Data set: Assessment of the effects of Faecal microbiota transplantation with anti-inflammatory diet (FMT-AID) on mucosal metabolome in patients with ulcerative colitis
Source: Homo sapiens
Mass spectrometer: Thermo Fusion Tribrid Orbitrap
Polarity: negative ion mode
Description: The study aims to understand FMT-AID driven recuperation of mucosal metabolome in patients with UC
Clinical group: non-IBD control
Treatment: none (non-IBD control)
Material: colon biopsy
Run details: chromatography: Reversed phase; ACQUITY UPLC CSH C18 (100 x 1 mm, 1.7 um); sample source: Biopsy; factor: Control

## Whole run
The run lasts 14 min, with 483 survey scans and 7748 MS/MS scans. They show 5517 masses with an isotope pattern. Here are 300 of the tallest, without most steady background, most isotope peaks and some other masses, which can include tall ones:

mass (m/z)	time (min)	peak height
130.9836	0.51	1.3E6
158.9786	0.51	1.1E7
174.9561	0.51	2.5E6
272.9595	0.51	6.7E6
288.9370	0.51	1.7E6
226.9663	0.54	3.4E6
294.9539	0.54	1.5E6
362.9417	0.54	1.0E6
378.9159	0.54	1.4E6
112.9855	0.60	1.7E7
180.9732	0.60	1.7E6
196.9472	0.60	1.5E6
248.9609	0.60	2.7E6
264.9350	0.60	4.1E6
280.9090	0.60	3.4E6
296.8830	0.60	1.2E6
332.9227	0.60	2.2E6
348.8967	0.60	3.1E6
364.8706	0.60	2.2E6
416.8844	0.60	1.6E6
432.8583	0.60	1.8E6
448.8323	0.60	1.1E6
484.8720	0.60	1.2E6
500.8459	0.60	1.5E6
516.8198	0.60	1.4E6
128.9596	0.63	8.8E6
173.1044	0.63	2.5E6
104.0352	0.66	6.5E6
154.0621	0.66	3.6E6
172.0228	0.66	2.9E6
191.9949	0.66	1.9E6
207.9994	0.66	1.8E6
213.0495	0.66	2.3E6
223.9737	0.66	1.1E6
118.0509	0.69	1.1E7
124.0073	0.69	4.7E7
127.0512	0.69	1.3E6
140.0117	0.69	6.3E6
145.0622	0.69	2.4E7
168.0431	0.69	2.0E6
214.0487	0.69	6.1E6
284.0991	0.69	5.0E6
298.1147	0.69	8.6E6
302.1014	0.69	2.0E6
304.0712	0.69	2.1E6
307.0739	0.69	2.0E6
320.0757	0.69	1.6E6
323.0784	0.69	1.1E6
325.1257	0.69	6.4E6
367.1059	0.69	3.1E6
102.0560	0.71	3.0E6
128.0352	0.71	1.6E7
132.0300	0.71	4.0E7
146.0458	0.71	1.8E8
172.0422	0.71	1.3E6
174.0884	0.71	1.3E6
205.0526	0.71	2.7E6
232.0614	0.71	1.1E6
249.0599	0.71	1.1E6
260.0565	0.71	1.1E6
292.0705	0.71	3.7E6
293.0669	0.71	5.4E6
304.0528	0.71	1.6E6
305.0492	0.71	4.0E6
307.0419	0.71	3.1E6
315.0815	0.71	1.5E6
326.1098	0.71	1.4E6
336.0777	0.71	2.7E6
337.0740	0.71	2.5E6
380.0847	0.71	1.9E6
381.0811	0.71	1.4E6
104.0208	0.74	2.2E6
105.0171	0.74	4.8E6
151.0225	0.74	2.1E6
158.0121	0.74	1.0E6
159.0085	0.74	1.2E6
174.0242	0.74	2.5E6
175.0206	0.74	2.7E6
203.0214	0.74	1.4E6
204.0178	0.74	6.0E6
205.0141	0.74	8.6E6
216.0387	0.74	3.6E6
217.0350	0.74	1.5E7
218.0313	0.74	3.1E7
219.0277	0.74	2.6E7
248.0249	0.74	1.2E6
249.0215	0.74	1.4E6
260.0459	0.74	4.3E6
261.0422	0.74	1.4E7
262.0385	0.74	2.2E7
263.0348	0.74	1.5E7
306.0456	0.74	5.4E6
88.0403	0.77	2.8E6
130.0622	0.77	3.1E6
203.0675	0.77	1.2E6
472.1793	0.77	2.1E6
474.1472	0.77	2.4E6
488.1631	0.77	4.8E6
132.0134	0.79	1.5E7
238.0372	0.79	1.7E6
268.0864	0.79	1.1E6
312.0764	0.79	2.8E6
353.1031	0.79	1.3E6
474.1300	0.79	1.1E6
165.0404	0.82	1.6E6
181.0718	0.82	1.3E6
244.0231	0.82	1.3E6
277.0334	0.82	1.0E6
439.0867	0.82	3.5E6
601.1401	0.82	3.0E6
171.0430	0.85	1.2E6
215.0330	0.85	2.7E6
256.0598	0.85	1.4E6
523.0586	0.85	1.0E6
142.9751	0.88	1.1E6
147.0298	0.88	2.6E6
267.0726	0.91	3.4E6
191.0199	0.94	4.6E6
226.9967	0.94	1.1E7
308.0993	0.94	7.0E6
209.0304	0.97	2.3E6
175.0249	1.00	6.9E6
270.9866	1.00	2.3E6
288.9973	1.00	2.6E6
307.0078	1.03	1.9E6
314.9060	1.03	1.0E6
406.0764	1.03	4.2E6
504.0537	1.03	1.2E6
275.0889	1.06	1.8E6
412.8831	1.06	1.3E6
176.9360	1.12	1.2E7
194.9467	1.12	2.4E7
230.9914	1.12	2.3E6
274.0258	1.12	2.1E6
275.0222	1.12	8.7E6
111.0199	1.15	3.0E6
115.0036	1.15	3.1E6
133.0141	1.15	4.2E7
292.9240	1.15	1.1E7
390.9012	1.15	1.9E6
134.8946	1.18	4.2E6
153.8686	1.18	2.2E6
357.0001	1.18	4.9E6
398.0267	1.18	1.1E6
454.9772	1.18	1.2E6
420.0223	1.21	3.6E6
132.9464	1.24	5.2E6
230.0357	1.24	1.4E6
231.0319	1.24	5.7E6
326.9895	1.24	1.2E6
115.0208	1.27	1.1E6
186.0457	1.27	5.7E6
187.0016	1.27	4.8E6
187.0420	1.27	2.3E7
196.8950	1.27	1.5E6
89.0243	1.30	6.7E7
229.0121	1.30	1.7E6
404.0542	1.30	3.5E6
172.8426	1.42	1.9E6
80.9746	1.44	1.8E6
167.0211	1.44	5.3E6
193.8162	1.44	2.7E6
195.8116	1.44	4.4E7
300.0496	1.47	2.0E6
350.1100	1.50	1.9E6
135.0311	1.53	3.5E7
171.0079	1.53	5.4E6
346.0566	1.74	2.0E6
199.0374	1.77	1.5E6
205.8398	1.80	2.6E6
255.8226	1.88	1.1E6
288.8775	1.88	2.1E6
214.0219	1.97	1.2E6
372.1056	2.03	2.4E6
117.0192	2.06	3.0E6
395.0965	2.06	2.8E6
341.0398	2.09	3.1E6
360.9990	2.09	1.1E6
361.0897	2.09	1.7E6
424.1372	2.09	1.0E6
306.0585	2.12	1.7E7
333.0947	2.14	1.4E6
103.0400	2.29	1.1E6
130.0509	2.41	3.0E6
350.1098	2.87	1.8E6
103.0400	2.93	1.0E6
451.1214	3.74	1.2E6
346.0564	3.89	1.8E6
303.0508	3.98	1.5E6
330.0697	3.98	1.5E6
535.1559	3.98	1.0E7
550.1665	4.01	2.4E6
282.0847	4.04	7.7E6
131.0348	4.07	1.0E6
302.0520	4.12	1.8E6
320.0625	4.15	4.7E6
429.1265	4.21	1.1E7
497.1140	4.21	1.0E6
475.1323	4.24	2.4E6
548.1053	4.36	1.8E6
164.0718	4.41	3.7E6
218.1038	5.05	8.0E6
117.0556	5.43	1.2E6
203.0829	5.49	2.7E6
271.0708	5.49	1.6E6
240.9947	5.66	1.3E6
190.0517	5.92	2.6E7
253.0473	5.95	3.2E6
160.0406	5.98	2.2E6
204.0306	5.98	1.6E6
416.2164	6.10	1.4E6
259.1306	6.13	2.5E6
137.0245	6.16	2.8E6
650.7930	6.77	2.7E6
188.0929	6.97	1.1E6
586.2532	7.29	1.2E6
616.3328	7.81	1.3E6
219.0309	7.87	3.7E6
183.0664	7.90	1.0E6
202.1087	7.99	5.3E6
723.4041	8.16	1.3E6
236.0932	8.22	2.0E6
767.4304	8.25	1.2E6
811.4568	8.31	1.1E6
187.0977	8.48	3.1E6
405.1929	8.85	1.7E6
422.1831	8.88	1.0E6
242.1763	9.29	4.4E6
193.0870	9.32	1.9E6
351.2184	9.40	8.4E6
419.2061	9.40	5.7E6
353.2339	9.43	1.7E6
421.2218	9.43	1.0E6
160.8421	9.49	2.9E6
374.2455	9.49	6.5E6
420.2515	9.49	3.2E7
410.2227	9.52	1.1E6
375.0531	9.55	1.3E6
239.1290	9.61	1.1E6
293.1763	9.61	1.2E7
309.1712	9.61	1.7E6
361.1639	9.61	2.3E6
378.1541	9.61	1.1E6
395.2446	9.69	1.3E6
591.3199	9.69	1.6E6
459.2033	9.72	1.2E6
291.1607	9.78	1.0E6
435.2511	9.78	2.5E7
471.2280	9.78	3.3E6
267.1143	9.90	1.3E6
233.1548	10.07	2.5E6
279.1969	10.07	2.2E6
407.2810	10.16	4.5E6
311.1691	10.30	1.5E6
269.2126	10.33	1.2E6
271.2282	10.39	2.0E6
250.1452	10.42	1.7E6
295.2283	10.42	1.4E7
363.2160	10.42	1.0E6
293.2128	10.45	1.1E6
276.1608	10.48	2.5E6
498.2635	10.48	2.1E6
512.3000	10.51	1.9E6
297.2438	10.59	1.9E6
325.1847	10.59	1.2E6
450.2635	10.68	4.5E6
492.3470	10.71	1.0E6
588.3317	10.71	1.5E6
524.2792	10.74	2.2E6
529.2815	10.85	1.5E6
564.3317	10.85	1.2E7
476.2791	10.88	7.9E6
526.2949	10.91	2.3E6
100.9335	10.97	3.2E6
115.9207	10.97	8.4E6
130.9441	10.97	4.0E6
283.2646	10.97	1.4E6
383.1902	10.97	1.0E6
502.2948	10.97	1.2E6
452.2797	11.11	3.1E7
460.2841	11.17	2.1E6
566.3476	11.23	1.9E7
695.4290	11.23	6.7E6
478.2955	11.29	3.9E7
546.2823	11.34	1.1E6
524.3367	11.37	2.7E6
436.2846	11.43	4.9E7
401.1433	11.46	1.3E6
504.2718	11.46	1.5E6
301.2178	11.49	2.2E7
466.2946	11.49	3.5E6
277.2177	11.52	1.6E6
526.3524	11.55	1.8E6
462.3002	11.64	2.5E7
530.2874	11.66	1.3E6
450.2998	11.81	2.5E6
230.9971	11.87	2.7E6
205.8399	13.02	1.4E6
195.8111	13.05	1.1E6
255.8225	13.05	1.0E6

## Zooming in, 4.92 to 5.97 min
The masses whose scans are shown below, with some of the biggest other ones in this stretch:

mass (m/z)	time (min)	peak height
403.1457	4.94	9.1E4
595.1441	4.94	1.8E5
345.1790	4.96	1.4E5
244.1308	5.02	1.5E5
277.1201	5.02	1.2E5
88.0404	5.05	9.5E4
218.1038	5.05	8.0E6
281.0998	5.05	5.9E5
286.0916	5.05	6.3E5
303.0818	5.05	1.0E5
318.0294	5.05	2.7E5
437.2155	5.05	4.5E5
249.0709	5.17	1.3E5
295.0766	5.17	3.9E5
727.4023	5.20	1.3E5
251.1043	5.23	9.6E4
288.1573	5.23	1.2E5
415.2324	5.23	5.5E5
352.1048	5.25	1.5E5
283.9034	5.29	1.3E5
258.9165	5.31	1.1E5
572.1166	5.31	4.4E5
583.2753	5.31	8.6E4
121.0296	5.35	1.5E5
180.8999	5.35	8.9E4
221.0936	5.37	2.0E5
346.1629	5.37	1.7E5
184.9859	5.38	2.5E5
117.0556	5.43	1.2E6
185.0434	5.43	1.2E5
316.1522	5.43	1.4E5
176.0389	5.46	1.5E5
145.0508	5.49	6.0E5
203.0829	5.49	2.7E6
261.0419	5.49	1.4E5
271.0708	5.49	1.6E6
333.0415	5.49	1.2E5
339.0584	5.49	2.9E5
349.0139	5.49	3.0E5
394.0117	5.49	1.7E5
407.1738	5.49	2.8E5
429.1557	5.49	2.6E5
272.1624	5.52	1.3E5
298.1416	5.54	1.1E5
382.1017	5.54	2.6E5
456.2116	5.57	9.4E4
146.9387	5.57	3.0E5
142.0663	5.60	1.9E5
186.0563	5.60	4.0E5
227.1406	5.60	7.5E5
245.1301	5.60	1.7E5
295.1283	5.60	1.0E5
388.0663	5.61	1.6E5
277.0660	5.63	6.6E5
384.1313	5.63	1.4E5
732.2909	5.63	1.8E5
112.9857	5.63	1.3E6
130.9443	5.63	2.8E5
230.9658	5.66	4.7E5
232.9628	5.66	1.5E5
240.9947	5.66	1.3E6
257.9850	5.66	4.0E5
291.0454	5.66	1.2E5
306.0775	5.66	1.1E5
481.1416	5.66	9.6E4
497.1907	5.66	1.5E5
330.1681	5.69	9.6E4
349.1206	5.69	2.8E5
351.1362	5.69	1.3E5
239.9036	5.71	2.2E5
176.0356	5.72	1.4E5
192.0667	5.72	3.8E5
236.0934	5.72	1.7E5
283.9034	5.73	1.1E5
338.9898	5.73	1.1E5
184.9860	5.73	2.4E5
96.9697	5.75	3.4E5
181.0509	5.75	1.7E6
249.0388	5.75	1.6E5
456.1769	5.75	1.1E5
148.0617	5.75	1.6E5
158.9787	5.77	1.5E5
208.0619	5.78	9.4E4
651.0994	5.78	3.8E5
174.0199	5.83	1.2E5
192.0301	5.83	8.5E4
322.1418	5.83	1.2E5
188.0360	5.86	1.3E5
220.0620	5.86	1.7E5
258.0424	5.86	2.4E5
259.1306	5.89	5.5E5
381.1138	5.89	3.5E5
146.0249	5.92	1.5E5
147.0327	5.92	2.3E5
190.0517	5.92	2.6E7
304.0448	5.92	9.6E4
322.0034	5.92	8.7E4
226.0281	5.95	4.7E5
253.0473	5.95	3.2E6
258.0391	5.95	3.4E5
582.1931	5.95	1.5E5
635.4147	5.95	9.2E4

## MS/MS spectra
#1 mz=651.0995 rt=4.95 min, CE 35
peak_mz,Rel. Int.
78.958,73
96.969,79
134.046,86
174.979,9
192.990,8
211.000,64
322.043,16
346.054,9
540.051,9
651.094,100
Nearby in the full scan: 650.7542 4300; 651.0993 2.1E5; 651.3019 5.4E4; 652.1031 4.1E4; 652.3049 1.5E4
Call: Ion C19H25N8O14P2-, likely [M-H]- of C19H26N8O14P2; structure open.
Ranked candidates for C19H26N8O14P2 [M-H]-:
  Nc1ccn(C2OC(COP(=O)(O)OC3C(CO)OC(n4cnc5c(N)ncnc54)C3O)C(OP(=O)(O)O)C2O)c(=O)n1 (0.17)
  Nc1ccn(C2OC(COP(=O)(O)OC3C(COP(=O)(O)O)OC(n4cnc5c(N)ncnc54)C3O)C(O)C2O)c(=O)n1 (0.06)
  Nc1ccn(C2OC(CO)C(OP(=O)(O)OCC3OC(n4cnc5c(N)ncnc54)C(O)C3OP(=O)(O)O)C2O)c(=O)n1 (in silico) (0.05)
  Nc1ccn(C2OC(COP(=O)(O)OC3C(CO)OC(n4cnc5c(N)ncnc54)C3OP(=O)(O)O)C(O)C2O)c(=O)n1 (0.04)
  none of these (0.68)
Annotated peaks:
  78.958: O3P-
  96.969: H2O4P-
  134.046: C5H4N5-
  174.979: C5H4O5P-
  192.990: C5H6O6P-
  211.000: C5H8O7P-
  540.051: C15H20N5O13P2-
  651.094: C19H25N8O14P2- (precursor)

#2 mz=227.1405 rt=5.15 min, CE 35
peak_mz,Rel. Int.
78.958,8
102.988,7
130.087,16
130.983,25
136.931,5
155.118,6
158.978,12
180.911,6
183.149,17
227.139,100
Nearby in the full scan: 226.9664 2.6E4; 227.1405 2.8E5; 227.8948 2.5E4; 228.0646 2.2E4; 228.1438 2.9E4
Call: Ion formula probably C11H19N2O3-.

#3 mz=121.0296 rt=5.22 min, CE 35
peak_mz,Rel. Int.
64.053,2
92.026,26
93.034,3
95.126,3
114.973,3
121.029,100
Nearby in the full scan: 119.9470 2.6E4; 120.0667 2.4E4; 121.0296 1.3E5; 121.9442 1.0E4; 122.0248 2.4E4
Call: Tentatively 4-hydroxybenzaldehyde, O=Cc1ccc(O)cc1 or a related isomer (C7H6O2, [M-H]-). Likely class: Organooxygen compounds.
Ranked candidates for C7H6O2 [M-H]-:
  4-hydroxybenzaldehyde, O=Cc1ccc(O)cc1 (0.47)
  3-Hydroxybenzaldehyde, O=Cc1cccc(O)c1 (0.12)
  2-Hydroxybenzaldehyde, O=Cc1ccccc1O (0.08)
  none of these (0.33)
Annotated peaks:
  92.026: C6H4O-•
  93.034: C6H5O-
  121.029: C7H5O2- (precursor)

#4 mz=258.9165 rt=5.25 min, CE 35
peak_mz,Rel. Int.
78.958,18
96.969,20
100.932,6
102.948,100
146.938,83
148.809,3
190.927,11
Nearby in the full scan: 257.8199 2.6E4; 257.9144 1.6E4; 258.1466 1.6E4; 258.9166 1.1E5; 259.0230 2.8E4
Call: Reads as inorganic or metal-containing ion.

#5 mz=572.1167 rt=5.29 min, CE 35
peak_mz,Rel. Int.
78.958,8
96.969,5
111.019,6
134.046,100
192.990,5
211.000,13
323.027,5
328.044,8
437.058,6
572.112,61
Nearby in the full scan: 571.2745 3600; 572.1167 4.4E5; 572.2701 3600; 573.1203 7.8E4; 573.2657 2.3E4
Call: Ion C19H23N7O12P-, likely [M-H]- of C19H24N7O12P; structure open.
Ranked candidates for C19H24N7O12P [M-H]-:
  Nc1ncnc2c1ncn2C1OC(CO)C(OP(=O)(O)OCC2OC(n3ccc(=O)[nH]c3=O)C(O)C2O)C1O (0.48)
  Uridylyladenosine, Nc1ncnc2c1ncn2C1OC(COP(=O)(O)OC2C(CO)OC(n3ccc(=O)[nH]c3=O)C2O)C(O)C1O (0.15)
  Nc1ncnc2c1ncn2C1OC(CO)C(O)C1OP(=O)(O)OCC1OC(n2ccc(=O)[nH]c2=O)C(O)C1O (0.07)
  Nc1ncnc2c1ncn2C1OC(COP(=O)(O)OC2C(O)C(CO)OC2n2ccc(O)nc2=O)C(O)C1O (0.05)
  none of these (0.25)
Annotated peaks:
  78.958: O3P-
  96.969: H2O4P-
  111.019: C4H3N2O2-
  134.046: C5H4N5-
  192.990: C5H6O6P-
  211.000: C5H8O7P-
  572.112: C19H23N7O12P- (precursor)

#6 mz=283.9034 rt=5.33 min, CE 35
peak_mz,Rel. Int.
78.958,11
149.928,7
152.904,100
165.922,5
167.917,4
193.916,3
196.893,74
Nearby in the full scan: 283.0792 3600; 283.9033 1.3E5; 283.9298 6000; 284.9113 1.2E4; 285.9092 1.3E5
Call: Reads as inorganic or metal-containing ion.

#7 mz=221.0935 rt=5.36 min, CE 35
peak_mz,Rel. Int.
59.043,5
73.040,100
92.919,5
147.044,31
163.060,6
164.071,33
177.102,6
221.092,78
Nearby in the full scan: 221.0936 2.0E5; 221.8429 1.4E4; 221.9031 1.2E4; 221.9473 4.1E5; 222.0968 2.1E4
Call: Composition C11H13N2O3-; not identified further. Likely class: Carboxylic acids and derivatives.
Annotated peaks:
  73.040: C2H5N2O-
  147.044: C9H7O2-
  164.071: C9H10NO2-
  177.102: C10H13N2O-
  221.092: C11H13N2O3- (precursor)

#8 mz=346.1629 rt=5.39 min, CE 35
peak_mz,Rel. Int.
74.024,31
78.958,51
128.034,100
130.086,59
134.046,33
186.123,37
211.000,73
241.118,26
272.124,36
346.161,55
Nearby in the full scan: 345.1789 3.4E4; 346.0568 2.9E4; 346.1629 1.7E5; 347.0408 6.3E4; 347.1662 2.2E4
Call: Composition C14H24N3O7-; not identified further.
Annotated peaks:
  74.024: C2H4NO2-
  128.034: C5H6NO3-
  130.086: C6H12NO2-
  186.123: C8H16N3O2-
  241.118: C11H17N2O4-
  272.124: C11H18N3O5-
  346.161: C14H24N3O7- (precursor)

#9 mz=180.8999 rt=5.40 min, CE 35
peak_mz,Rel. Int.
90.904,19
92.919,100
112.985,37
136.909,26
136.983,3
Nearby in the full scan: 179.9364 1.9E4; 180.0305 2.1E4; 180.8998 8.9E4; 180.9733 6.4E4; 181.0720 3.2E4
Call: Reads as inorganic or metal-containing ion. The spectrum may be mixed.

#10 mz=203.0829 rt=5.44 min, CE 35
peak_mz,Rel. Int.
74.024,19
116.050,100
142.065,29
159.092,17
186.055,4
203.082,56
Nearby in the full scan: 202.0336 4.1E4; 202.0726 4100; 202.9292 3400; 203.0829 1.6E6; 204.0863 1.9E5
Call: Composition C11H11N2O2-; not identified further. Likely class: Indoles and derivatives.
Annotated peaks:
  74.024: C2H4NO2-
  116.050: C8H6N-
  142.065: C10H8N-
  159.092: C10H11N2-
  186.055: C11H8NO2-
  203.082: C11H11N2O2- (precursor)

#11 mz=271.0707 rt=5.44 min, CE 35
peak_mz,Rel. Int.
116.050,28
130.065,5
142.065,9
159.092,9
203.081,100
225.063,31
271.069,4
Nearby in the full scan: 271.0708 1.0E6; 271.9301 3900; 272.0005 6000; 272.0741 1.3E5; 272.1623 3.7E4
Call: Comes out with scan 10, and together they fit one molecule, C11H12N2O2, as [M-H]- there and [M-H+HCOONa]- here. So this ion is probably C12H12N2NaO4-.
Annotated peaks:
  116.050: C8H6N-
  130.065: C9H8N-
  142.065: C10H8N-
  159.092: C10H11N2-
  203.081: C11H11N2O2-
  225.063: C11H10N2NaO2-
  271.069: C12H12N2NaO4- (precursor)

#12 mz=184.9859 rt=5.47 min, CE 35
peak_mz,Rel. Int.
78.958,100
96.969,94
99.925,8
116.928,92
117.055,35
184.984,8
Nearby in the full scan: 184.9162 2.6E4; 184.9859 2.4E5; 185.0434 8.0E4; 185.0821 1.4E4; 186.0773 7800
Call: Composition C3H6O7P-; not identified further.
Annotated peaks:
  78.958: O3P-
  96.969: H2O4P-
  184.984: C3H6O7P- (precursor)

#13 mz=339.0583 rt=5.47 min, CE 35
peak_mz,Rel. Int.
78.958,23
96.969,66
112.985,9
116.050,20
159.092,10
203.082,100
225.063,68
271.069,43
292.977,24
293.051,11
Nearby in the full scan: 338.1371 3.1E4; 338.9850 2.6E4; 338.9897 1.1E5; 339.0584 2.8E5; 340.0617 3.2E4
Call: Reads as inorganic or metal-containing ion. This scan alone may not settle the call.

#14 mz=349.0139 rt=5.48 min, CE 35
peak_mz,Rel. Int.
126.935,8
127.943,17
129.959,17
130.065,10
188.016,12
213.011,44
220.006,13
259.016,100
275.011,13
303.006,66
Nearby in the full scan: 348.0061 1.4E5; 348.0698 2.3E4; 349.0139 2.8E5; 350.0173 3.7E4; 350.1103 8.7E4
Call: Losses from the precursor: CH2O2 to 303.006, C2H2O3 to 275.011.

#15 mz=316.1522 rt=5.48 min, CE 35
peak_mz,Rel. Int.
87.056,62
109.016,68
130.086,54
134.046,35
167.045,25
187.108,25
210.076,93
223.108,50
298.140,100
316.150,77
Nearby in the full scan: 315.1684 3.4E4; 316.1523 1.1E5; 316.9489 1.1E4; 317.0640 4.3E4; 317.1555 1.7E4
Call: Ion C13H22N3O6-, likely [M-H]- of C13H23N3O6; structure open.
Annotated peaks:
  87.056: C3H7N2O-
  109.016: C5H3NO2-•
  130.086: C6H12NO2-
  167.045: C7H7N2O3-
  187.108: C8H15N2O3-
  210.076: C10H12NO4-
  223.108: C11H15N2O3-
  298.140: C13H20N3O5-
  316.150: C13H22N3O6- (precursor)

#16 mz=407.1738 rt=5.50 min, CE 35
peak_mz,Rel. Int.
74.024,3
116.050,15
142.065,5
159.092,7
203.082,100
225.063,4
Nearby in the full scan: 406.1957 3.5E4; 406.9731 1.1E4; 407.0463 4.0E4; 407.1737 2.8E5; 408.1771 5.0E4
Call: Elutes with scan 10, and together they fit one molecule, C11H12N2O2, as [M-H]- there and [2M-H]- here. That would make the ion C22H23N4O4-.
Annotated peaks:
  116.050: C8H6N-
  142.065: C10H8N-
  159.092: C10H11N2-
  203.082: C11H11N2O2-

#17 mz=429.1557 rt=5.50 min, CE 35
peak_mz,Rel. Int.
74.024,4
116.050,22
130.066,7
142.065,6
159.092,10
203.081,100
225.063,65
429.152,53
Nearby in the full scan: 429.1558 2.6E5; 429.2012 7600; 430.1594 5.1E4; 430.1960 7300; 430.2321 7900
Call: Appears at about the same time as scan 10, and the two masses fit one molecule, C11H12N2O2, as [M-H]- there and [2M+Na-2H]- here. So this ion is probably C22H22N4NaO4-.
Annotated peaks:
  74.024: C2H4NO2-
  116.050: C8H6N-
  130.066: C9H8N-
  142.065: C10H8N-
  159.092: C10H11N2-
  203.081: C11H11N2O2-
  225.063: C11H10N2NaO2-
  429.152: C22H22N4NaO4- (precursor)

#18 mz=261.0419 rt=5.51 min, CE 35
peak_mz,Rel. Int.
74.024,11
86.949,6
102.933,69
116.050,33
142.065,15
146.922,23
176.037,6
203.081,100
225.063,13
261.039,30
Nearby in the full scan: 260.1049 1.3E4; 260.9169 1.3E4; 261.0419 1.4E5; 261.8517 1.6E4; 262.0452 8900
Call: Losses from the precursor: HCl to 225.063.

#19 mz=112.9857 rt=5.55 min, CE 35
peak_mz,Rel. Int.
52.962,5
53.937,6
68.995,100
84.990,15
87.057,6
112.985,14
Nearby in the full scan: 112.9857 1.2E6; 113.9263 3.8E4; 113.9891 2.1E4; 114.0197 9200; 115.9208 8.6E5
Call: Ion C2F3O2-, likely [M-H]- of C2HF3O2; structure open. Likely class: Carboxylic acids and derivatives.
Ranked candidates for C2HF3O2 [M-H]-:
  Trifluoroacetic acid, O=C(O)C(F)(F)F (0.41)
  2,2-difluoro-2-hydroxyacetyl fluoride, O=C(F)C(O)(F)F (0.20)
  none of these (0.39)
Annotated peaks:
  68.995: CF3-
  84.990: CF3O-
  112.985: C2F3O2- (precursor)

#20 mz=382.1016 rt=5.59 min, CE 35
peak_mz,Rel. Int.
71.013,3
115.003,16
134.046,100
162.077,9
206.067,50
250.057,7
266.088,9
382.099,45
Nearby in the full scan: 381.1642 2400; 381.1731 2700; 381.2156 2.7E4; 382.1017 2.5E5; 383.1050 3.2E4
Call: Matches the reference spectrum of S-N6-succinyladenosine. Formula C14H17N5O8, ion [M-H]-, structure O=C(O)CC(Nc1ncnc2c1ncn2C1OC(CO)C(O)C1O)C(=O)O.
Annotated peaks:
  71.013: C3H3O2-
  115.003: C4H3O4- from *C(CC(=O)O)C(=O)O
  134.046: C5H4N5- deprotonated adenine
  162.077: C7H8N5-
  206.067: C8H8N5O2-
  250.057: C9H8N5O4- from *n1cnc2c(NC(CC(=O)O)C(=O)O)ncnc21
  266.088: C10H12N5O4- from *Nc1ncnc2c1ncn2C1OC(CO)C(O)C1O
  382.099: C14H16N5O8- (precursor)

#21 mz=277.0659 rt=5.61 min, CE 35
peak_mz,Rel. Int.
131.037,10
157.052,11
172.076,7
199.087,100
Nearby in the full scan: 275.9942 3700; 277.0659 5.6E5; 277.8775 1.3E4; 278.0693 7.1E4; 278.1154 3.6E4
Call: Ion C13H13N2O3S-, likely [M-H]- of C13H14N2O3S; structure open.
Ranked candidates for C13H14N2O3S [M-H]-:
  O=C(O)C1CSC(Cc2c[nH]c3ccc(O)cc23)N1 (0.18)
  none of these (0.82)
Annotated peaks:
  131.037: C8H5NO-•
  157.052: C10H7NO-•
  172.076: C11H10NO-
  199.087: C12H11N2O-

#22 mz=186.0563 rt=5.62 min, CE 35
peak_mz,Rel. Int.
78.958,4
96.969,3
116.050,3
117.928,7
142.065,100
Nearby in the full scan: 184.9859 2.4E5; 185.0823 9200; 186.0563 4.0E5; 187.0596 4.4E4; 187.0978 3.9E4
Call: Ion C11H8NO2-, likely [M-H]- of C11H9NO2; structure open.
Ranked candidates for C11H9NO2 [M-H]-:
  Indoleacrylic acid, O=C(O)C=Cc1c[nH]c2ccccc12 (0.16)
  none of these (0.84)
Annotated peaks:
  142.065: C10H8N-

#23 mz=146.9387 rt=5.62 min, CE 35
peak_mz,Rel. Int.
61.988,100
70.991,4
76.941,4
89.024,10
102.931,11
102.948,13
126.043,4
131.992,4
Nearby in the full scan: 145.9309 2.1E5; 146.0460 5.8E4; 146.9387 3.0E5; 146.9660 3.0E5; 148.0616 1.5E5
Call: Unassigned. The spectrum may be mixed.

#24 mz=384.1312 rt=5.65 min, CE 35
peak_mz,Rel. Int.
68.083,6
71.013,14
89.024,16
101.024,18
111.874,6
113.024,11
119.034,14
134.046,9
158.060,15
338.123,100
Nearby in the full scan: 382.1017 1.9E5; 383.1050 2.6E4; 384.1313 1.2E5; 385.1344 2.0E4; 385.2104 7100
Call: Ion formula probably C17H22NO9-.
Annotated peaks:
  71.013: C3H3O2-
  89.024: C3H5O3-
  101.024: C4H5O3-
  113.024: C5H5O3-
  119.034: C4H7O4-
  158.060: C10H8NO-
  338.123: C16H20NO7-

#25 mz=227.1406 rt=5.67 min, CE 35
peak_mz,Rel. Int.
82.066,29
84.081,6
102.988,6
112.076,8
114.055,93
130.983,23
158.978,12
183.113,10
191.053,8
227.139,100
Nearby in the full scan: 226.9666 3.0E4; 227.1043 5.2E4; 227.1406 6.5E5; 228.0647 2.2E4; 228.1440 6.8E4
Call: Composition C11H19N2O3-; not identified further. Likely class: Carboxylic acids and derivatives.
Annotated peaks:
  82.066: C5H8N-
  84.081: C5H10N-
  112.076: C6H10NO-
  114.055: C5H8NO2-
  183.113: C9H15N2O2-
  227.139: C11H19N2O3- (precursor)

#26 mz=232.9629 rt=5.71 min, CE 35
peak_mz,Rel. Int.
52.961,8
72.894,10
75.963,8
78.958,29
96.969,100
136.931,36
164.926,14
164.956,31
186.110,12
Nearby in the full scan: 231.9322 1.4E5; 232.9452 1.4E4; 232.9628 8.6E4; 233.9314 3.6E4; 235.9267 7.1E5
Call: Reads as inorganic or metal-containing ion.

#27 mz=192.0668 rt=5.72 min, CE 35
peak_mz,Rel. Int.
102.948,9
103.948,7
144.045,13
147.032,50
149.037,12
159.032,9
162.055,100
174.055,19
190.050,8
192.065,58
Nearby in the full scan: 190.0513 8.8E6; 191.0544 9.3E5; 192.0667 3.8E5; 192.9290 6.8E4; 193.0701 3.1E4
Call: Ion C10H10NO3-, likely [M-H]- of C10H11NO3; structure open.
Annotated peaks:
  144.045: C9H6NO-
  147.032: C8H5NO2-•
  162.055: C9H8NO2-
  174.055: C10H8NO2-
  192.065: C10H10NO3- (precursor)

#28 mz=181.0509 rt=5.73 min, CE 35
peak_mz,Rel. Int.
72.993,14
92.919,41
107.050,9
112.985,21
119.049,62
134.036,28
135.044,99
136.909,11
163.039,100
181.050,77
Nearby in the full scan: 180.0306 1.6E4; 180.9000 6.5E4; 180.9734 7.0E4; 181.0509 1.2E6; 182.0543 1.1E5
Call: Hydroxyphenyllactic acid, C9H10O4, [M-H]-, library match (level 2). SMILES O=C(O)C(O)Cc1ccc(O)cc1 Could also be 4-Hydroxyphenyllactic acid (CC(O)(C(=O)O)c1ccc(O)cc1).
Annotated peaks:
  72.993: C2HO3-
  107.050: C7H7O-
  119.049: C8H7O-
  134.036: C8H6O2-•
  135.044: C8H7O2-
  163.039: C9H7O3-
  181.050: C9H9O4- (precursor)

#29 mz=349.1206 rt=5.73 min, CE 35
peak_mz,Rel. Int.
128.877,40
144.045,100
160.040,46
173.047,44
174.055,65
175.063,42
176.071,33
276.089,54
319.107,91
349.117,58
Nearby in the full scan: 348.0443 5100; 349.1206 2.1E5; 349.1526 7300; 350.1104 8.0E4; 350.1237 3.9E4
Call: Possibly a dimer of the ion at 174.055. Ranked ion formulas (unconfirmed): C17H18FN2O5-, score 0.42; C20H17N2O4-, score 0.34. Losses from the precursor: CH2O to 319.107.

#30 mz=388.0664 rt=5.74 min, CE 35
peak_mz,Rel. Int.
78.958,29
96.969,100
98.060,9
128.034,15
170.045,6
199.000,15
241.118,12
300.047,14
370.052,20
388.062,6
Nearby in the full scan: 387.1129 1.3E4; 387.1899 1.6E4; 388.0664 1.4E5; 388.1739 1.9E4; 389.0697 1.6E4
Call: Ion C11H19NO12P-, likely [M-H]- of C11H20NO12P; structure open.
Ranked candidates for C11H20NO12P [M-H]-:
  5-N-Acetyl-9-O-phospho-neuraminic acid, CC(=O)NC1C(O)CC(O)(C(=O)O)OC1C(O)C(O)COP(=O)(O)O (0.12)
  CC(=O)NC(C(O)CC(=O)C(=O)O)C(O)C(O)C(O)COP(=O)(O)O (0.05)
  NC(CCC(=O)OC(C=O)C(O)C(O)C(O)COP(=O)(O)O)C(=O)O (0.04)
  none of these (0.79)
Annotated peaks:
  78.958: O3P-
  96.969: H2O4P-
  98.060: C5H8NO-
  128.034: C5H6NO3-
  170.045: C7H8NO4-
  199.000: C4H8O7P-
  300.047: C8H15NO9P-
  370.052: C11H17NO11P-
  388.062: C11H19NO12P- (precursor)

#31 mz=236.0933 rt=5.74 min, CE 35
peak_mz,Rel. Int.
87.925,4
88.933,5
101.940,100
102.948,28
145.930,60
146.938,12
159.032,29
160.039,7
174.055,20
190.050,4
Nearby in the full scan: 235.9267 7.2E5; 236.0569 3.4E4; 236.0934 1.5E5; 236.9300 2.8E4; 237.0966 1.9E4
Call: Ion formula probably C12H14NO4-. Some main peaks are unassigned, so the spectrum may be mixed. The spectrum may be mixed.

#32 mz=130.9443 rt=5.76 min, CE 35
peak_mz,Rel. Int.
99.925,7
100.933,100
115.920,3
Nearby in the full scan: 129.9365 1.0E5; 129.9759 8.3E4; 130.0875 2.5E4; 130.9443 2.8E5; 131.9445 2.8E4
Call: Reads as inorganic or metal-containing ion.

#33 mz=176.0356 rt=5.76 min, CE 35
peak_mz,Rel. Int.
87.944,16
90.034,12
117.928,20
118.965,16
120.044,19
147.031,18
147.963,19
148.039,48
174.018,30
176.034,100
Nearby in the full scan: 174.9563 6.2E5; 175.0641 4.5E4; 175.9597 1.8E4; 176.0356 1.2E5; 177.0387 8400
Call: Ion formula probably C9H6NO3-.
Annotated peaks:
  90.034: C6H4N-
  120.044: C7H6NO-
  147.031: C8H5NO2-•
  148.039: C8H6NO2-
  176.034: C9H6NO3- (precursor)

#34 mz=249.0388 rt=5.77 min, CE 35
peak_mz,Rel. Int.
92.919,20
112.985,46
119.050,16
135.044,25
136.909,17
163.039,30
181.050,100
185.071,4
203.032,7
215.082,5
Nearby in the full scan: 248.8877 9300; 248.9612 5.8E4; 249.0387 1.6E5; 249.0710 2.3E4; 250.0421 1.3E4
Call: Appears at about the same time as scan 28, and the two masses fit one molecule, C9H10O4, as [M-H]- there and [M-H+HCOONa]- here. So this ion is probably C10H10NaO6-.
Annotated peaks:
  112.985: C2H2NaO4-
  119.050: C8H7O-
  135.044: C8H7O2-
  163.039: C9H7O3-
  181.050: C9H9O4-
  203.032: C9H8NaO4-

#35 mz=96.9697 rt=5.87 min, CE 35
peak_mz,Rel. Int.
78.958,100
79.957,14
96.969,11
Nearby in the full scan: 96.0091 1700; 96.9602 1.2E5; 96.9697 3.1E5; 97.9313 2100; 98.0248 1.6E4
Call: Ion formula probably H2O4P-. Possibly formed in the source.
Annotated peaks:
  78.958: O3P-
  96.969: H2O4P- (precursor)

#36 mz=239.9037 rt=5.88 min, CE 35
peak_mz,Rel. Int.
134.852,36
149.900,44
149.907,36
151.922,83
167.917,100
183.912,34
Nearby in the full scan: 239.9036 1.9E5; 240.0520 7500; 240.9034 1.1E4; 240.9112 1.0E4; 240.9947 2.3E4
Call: Reads as inorganic or metal-containing ion.

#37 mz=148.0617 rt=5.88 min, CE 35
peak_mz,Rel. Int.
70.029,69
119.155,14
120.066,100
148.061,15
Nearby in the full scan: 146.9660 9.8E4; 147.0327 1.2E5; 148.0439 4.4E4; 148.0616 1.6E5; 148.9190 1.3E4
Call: Composition C5H10NO4-; not identified further.
Annotated peaks:
  70.029: C3H4NO-
  120.066: C4H10NO3-
  148.061: C5H10NO4- (precursor)

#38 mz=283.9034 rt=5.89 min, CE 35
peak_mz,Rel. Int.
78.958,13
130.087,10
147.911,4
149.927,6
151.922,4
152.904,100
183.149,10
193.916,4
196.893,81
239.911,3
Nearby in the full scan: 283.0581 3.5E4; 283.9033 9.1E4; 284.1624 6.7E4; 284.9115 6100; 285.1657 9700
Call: Reads as inorganic or metal-containing ion.

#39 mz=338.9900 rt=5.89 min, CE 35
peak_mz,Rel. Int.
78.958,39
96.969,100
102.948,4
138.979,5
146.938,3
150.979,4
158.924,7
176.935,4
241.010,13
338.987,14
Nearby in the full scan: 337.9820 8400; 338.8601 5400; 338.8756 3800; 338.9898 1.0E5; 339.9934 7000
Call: Ion C6H13O12P2-, likely [M-H]- of C6H14O12P2; structure open. Likely class: Organooxygen compounds.
Annotated peaks:
  78.958: O3P-
  96.969: H2O4P-
  138.979: C2H4O5P-
  241.010: C6H10O8P-
  338.987: C6H13O12P2- (precursor)

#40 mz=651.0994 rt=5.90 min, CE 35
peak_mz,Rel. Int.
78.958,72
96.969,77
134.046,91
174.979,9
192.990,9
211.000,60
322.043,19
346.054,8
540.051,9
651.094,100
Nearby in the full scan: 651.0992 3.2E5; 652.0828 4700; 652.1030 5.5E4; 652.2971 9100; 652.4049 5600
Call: Ion C19H25N8O14P2-, likely [M-H]- of C19H26N8O14P2; structure open. Likely class: Pyrimidine nucleotides.
Ranked candidates for C19H26N8O14P2 [M-H]-:
  Nc1ccn(C2OC(COP(=O)(O)OC3C(CO)OC(n4cnc5c(N)ncnc54)C3O)C(OP(=O)(O)O)C2O)c(=O)n1 (0.17)
  Nc1ccn(C2OC(COP(=O)(O)OC3C(COP(=O)(O)O)OC(n4cnc5c(N)ncnc54)C3O)C(O)C2O)c(=O)n1 (0.06)
  Nc1ccn(C2OC(CO)C(OP(=O)(O)OCC3OC(n4cnc5c(N)ncnc54)C(O)C3OP(=O)(O)O)C2O)c(=O)n1 (in silico) (0.05)
  Nc1ccn(C2OC(COP(=O)(O)OC3C(CO)OC(n4cnc5c(N)ncnc54)C3OP(=O)(O)O)C(O)C2O)c(=O)n1 (0.04)
  none of these (0.68)
Annotated peaks:
  78.958: O3P-
  96.969: H2O4P-
  134.046: C5H4N5-
  174.979: C5H4O5P-
  192.990: C5H6O6P-
  211.000: C5H8O7P-
  540.051: C15H20N5O13P2-
  651.094: C19H25N8O14P2- (precursor)

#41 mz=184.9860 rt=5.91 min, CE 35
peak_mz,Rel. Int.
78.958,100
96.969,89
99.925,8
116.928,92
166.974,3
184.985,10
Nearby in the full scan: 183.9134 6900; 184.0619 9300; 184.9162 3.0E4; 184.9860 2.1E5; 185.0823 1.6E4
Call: Composition C3H6O7P-; not identified further.
Annotated peaks:
  78.958: O3P-
  96.969: H2O4P-
  184.985: C3H6O7P- (precursor)

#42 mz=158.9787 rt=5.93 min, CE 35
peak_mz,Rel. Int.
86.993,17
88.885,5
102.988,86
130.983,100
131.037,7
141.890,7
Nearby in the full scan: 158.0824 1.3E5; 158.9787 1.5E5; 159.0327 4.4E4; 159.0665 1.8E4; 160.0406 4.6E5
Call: Reads as magnesium adduct ion (MgC3H3O6-).

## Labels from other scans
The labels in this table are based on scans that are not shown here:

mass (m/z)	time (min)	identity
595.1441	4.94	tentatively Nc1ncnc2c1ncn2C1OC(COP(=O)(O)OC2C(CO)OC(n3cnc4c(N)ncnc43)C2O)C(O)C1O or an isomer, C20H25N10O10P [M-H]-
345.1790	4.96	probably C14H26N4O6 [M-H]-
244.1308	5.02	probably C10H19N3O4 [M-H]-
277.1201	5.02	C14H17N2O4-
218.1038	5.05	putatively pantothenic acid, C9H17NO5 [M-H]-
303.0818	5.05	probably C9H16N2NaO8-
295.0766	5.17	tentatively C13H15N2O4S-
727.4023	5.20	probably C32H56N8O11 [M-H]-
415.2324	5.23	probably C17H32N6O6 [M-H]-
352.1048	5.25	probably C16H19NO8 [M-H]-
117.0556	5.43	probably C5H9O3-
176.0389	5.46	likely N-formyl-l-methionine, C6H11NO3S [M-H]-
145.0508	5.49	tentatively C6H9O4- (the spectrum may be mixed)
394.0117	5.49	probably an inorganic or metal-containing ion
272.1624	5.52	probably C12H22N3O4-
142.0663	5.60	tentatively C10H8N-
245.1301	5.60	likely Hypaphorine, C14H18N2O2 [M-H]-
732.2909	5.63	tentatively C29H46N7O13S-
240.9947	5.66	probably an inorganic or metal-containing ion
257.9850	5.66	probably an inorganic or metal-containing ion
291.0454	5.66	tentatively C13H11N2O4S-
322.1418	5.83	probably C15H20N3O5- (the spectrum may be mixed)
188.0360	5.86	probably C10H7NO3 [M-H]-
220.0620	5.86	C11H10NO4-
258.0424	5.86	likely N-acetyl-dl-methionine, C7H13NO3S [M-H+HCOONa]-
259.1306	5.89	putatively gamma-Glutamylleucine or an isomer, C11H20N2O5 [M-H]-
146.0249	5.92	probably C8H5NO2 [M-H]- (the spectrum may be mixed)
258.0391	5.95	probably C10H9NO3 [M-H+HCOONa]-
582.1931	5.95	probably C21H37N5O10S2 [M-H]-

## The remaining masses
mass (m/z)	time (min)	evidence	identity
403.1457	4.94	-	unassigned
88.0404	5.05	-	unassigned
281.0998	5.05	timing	probably [M+NO3]- of the molecule that gives 218.1038 (putatively pantothenic acid)
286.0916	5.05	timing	probably [M-H+HCOONa]- of the molecule that gives 218.1038 (putatively pantothenic acid)
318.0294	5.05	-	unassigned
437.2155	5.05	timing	probably [2M-H]- of the molecule that gives 218.1038 (putatively pantothenic acid)
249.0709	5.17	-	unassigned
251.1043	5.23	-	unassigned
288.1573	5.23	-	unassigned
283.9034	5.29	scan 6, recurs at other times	probably an inorganic or metal-containing ion (perhaps background, or a peak's tail)
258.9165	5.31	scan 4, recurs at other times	probably an inorganic or metal-containing ion (perhaps background, or a peak's tail)
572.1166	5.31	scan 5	probably C19H24N7O12P [M-H]-
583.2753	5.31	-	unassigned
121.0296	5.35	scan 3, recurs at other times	tentatively 4-hydroxybenzaldehyde or an isomer, C7H6O2 [M-H]- (perhaps background, or a peak's tail)
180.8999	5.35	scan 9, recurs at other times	probably an inorganic or metal-containing ion (perhaps background, or a peak's tail)
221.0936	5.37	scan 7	C11H13N2O3-
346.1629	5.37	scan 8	C14H24N3O7-
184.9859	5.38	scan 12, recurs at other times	C3H6O7P- (perhaps background, or a peak's tail)
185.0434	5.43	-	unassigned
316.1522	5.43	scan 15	probably C13H23N3O6 [M-H]-
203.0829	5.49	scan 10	C11H11N2O2-, which with 271.0708, 407.1738 and 429.1557 fits [M-H]- of C11H12N2O2
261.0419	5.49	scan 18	unassigned
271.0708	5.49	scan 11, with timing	probably [M-H+HCOONa]- of the molecule that gives 203.0829 (C11H12N2O2)
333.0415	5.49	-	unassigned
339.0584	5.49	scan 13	probably an inorganic or metal-containing ion
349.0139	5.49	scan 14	unassigned
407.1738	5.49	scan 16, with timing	probably [2M-H]- of the molecule that gives 203.0829 (C11H12N2O2)
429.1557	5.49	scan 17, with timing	probably [2M+Na-2H]- of the molecule that gives 203.0829 (C11H12N2O2)
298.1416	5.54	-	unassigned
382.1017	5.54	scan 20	putatively S-N6-succinyladenosine, C14H17N5O8 [M-H]-
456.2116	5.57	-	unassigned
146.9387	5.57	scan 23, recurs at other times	unassigned (perhaps background, or a peak's tail)
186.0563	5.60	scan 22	probably C11H9NO2 [M-H]-
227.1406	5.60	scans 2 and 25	tentatively C11H19N2O3-
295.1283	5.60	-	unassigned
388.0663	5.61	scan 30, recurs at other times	probably C11H20NO12P [M-H]- (perhaps background, or a peak's tail)
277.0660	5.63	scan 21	probably C13H14N2O3S [M-H]-
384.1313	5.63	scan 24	tentatively C17H22NO9-
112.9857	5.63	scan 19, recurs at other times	probably C2HF3O2 [M-H]- (perhaps background, or a peak's tail)
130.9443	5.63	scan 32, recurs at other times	probably an inorganic or metal-containing ion (perhaps background, or a peak's tail)
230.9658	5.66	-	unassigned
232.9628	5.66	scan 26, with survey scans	probably an isotope peak of 230.9658
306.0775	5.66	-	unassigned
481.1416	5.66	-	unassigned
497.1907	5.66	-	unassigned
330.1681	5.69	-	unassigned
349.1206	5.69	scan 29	unassigned
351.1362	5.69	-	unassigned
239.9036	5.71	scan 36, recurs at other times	probably an inorganic or metal-containing ion (perhaps background, or a peak's tail)
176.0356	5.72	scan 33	tentatively C9H6NO3-
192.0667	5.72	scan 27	probably C10H11NO3 [M-H]-
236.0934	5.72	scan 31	tentatively C12H14NO4- (the spectrum may be mixed)
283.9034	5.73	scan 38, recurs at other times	probably an inorganic or metal-containing ion (perhaps background, or a peak's tail)
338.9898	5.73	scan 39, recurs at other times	probably C6H14O12P2 [M-H]- (perhaps background, or a peak's tail)
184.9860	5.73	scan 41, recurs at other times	C3H6O7P- (perhaps background, or a peak's tail)
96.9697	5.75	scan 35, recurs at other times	tentatively H2O4P- (perhaps background, or a peak's tail)
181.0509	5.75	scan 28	putatively Hydroxyphenyllactic acid or an isomer, C9H10O4 [M-H]-
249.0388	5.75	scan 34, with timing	probably [M-H+HCOONa]- of the molecule that gives 181.0509 (putatively Hydroxyphenyllactic acid or an isomer)
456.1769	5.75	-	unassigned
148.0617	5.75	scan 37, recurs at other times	C5H10NO4- (perhaps background, or a peak's tail)
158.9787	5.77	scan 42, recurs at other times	probably a magnesium adduct ion (perhaps background, or a peak's tail)
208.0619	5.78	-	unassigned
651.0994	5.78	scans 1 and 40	probably C19H26N8O14P2 [M-H]-
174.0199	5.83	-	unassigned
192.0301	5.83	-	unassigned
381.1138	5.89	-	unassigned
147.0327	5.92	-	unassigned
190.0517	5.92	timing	probably [M-H]- of the molecule that gives 258.0391 (C10H9NO3)
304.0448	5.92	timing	probably [M+CF3COO]- of the molecule that gives 258.0391 (C10H9NO3)
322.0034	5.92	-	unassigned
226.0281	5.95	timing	probably [M+Cl]- of the molecule that gives 258.0391 (C10H9NO3)
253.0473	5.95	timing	probably [M+NO3]- of the molecule that gives 258.0391 (C10H9NO3)
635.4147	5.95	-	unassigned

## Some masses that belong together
- At 5.05 min, 4 masses probably come from one molecule, putatively pantothenic acid (C9H17NO5): 218.1038 [M-H]-, 281.0998 [M+NO3]-, 286.0916 [M-H+HCOONa]- and 437.2155 [2M-H]-.
- At 5.49 min, 4 masses probably come from one molecule, C11H12N2O2: 203.0829 [M-H]-, 271.0708 [M-H+HCOONa]-, 407.1738 [2M-H]- and 429.1557 [2M+Na-2H]-.
- At 5.75 min, 2 masses probably come from one molecule, putatively Hydroxyphenyllactic acid or an isomer (C9H10O4): 181.0509 [M-H]- and 249.0388 [M-H+HCOONa]-.
- At 5.95 min, 5 masses probably come from one molecule, C10H9NO3: 258.0391 [M-H+HCOONa]-, 190.0517 [M-H]-, 226.0281 [M+Cl]-, 253.0473 [M+NO3]- and 304.0448 [M+CF3COO]-.